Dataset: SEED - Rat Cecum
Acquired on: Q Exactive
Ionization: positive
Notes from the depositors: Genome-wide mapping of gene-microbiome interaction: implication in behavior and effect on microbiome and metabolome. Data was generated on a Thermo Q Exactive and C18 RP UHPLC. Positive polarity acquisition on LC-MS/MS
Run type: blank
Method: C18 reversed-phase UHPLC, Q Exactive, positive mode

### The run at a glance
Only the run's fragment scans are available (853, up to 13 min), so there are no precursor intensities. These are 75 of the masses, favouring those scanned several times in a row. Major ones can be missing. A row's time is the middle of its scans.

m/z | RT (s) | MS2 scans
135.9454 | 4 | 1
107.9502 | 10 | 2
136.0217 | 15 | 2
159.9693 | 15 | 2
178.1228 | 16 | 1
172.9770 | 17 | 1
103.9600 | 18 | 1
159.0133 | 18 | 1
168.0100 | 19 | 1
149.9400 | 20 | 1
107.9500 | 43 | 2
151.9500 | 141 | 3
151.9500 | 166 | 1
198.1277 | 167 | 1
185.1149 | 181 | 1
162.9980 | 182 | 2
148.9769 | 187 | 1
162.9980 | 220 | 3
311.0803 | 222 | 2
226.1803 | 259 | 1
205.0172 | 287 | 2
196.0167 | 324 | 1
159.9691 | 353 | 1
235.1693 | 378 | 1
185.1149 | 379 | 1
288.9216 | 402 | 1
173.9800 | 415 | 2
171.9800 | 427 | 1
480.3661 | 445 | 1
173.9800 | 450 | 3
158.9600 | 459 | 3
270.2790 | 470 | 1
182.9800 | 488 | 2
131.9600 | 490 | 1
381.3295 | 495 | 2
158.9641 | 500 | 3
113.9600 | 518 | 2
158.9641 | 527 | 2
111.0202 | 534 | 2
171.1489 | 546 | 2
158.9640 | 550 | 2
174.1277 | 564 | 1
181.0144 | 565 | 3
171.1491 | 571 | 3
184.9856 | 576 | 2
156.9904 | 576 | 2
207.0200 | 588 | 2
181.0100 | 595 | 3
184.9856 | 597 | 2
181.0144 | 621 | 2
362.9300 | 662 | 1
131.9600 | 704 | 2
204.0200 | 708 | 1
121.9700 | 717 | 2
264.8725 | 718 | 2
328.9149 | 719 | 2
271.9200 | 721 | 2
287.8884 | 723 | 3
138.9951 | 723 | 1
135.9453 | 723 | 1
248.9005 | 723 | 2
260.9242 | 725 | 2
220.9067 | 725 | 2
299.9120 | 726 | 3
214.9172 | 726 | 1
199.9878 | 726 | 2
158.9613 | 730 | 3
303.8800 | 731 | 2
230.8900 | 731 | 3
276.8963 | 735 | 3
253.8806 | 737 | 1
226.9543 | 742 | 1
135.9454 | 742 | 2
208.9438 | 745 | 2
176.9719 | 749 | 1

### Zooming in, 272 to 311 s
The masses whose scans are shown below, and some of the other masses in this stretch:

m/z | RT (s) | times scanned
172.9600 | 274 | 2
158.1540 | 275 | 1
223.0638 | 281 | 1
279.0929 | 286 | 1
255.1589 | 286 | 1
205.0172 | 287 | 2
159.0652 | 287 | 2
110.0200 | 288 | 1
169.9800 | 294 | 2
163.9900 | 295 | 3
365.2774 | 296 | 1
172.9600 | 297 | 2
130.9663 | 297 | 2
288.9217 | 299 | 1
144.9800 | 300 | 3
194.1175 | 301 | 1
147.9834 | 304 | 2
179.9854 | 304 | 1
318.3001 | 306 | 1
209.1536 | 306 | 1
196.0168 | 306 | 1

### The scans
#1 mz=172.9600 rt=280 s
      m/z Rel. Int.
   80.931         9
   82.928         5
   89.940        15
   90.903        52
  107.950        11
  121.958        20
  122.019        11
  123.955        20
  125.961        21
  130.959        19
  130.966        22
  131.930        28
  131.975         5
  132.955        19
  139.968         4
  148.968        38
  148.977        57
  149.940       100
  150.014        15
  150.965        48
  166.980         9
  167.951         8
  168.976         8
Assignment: Reads as inorganic or metal-containing ion.

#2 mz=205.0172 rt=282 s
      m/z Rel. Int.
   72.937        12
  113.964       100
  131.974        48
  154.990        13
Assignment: Reads as inorganic or metal-containing ion.

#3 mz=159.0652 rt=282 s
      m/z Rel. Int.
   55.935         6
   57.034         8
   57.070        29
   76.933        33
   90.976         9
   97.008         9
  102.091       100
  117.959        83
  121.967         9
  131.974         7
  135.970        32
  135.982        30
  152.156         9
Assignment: Reads as inorganic or metal-containing ion.

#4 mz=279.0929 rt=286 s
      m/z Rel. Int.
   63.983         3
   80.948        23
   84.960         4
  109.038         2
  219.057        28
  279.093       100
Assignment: Tentative composition C18H16OP+. A better scan would help confirm this.

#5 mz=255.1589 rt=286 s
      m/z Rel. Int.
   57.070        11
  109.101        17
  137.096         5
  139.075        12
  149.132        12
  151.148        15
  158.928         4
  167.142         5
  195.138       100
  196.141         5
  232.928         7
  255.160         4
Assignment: Likely formula C14H22O4 ([M+H]+, ion C14H23O4+).
Peak formulas, by exact mass:
  255.160 = precursor
  195.138 = C12H19O2+
  167.142 = C11H19O+
  151.148 = C11H19+
  149.132 = C11H17+
  139.075 = C8H11O2+
  137.096 = C9H13O+
  109.101 = C8H13+
  57.070 = C4H9+

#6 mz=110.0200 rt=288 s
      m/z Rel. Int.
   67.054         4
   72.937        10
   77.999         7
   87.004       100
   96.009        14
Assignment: Reads as inorganic or metal-containing ion. A better scan would help confirm this.

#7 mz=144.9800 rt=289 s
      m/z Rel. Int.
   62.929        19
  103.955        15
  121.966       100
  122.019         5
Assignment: Reads as inorganic or metal-containing ion. A better scan would help confirm this.

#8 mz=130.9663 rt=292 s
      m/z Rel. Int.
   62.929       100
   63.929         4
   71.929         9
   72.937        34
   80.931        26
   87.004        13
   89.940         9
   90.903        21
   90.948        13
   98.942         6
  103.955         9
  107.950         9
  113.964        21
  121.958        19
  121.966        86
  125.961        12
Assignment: Reads as inorganic or metal-containing ion.

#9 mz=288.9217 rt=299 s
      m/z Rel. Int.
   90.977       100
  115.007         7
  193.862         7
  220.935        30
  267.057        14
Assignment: Reads as inorganic or metal-containing ion.

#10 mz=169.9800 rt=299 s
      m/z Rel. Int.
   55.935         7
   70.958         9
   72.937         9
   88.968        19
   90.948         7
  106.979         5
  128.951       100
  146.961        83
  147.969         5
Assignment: Reads as inorganic or metal-containing ion.

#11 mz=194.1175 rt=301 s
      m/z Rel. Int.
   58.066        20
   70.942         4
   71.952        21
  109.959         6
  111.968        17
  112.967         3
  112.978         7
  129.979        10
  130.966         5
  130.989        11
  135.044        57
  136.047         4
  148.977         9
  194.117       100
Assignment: Likely formula C11H16NO2 ([M]+, ion C11H16NO2+).

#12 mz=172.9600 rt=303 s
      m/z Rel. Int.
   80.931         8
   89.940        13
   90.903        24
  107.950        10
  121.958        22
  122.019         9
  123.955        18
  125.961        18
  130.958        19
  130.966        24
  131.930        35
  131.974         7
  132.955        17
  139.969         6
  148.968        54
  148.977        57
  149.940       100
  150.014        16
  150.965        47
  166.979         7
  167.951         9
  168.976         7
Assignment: Reads as inorganic or metal-containing ion.

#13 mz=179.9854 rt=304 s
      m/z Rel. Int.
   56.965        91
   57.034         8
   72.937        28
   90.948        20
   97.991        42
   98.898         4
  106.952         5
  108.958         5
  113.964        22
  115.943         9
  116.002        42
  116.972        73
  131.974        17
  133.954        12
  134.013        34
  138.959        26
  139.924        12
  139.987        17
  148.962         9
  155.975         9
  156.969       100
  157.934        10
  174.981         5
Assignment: Reads as inorganic or metal-containing ion.

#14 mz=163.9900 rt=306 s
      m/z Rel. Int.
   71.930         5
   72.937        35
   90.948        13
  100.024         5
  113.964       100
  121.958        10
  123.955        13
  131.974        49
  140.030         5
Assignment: Reads as inorganic or metal-containing ion.

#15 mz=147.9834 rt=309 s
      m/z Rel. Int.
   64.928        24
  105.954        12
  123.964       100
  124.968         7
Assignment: Reads as inorganic or metal-containing ion.

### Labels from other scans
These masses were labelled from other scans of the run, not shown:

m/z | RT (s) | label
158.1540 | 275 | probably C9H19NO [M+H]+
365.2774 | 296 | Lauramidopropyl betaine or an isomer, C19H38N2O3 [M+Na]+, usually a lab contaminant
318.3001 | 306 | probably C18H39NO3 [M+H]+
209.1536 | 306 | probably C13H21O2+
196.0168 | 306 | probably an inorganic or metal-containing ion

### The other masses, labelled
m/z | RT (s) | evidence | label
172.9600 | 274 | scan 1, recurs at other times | probably an inorganic or metal-containing ion (perhaps background, or a peak's tail)
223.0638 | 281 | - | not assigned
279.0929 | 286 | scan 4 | tentatively C18H16OP+
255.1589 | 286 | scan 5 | probably C14H22O4 [M+H]+
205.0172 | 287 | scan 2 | probably an inorganic or metal-containing ion
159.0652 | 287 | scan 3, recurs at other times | probably an inorganic or metal-containing ion (perhaps background, or a peak's tail)
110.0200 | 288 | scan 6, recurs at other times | probably an inorganic or metal-containing ion (perhaps background, or a peak's tail)
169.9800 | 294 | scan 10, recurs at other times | probably an inorganic or metal-containing ion (perhaps background, or a peak's tail)
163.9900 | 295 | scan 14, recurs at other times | probably an inorganic or metal-containing ion (perhaps background, or a peak's tail)
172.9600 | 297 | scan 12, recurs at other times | probably an inorganic or metal-containing ion (perhaps background, or a peak's tail)
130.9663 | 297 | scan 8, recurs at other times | probably an inorganic or metal-containing ion (perhaps background, or a peak's tail)
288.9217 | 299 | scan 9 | probably an inorganic or metal-containing ion
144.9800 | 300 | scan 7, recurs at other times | probably an inorganic or metal-containing ion (perhaps background, or a peak's tail)
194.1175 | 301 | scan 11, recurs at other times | probably C11H16NO2 [M]+ (perhaps background, or a peak's tail)
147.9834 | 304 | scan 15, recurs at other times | probably an inorganic or metal-containing ion (perhaps background, or a peak's tail)
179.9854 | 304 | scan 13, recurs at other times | probably an inorganic or metal-containing ion (perhaps background, or a peak's tail)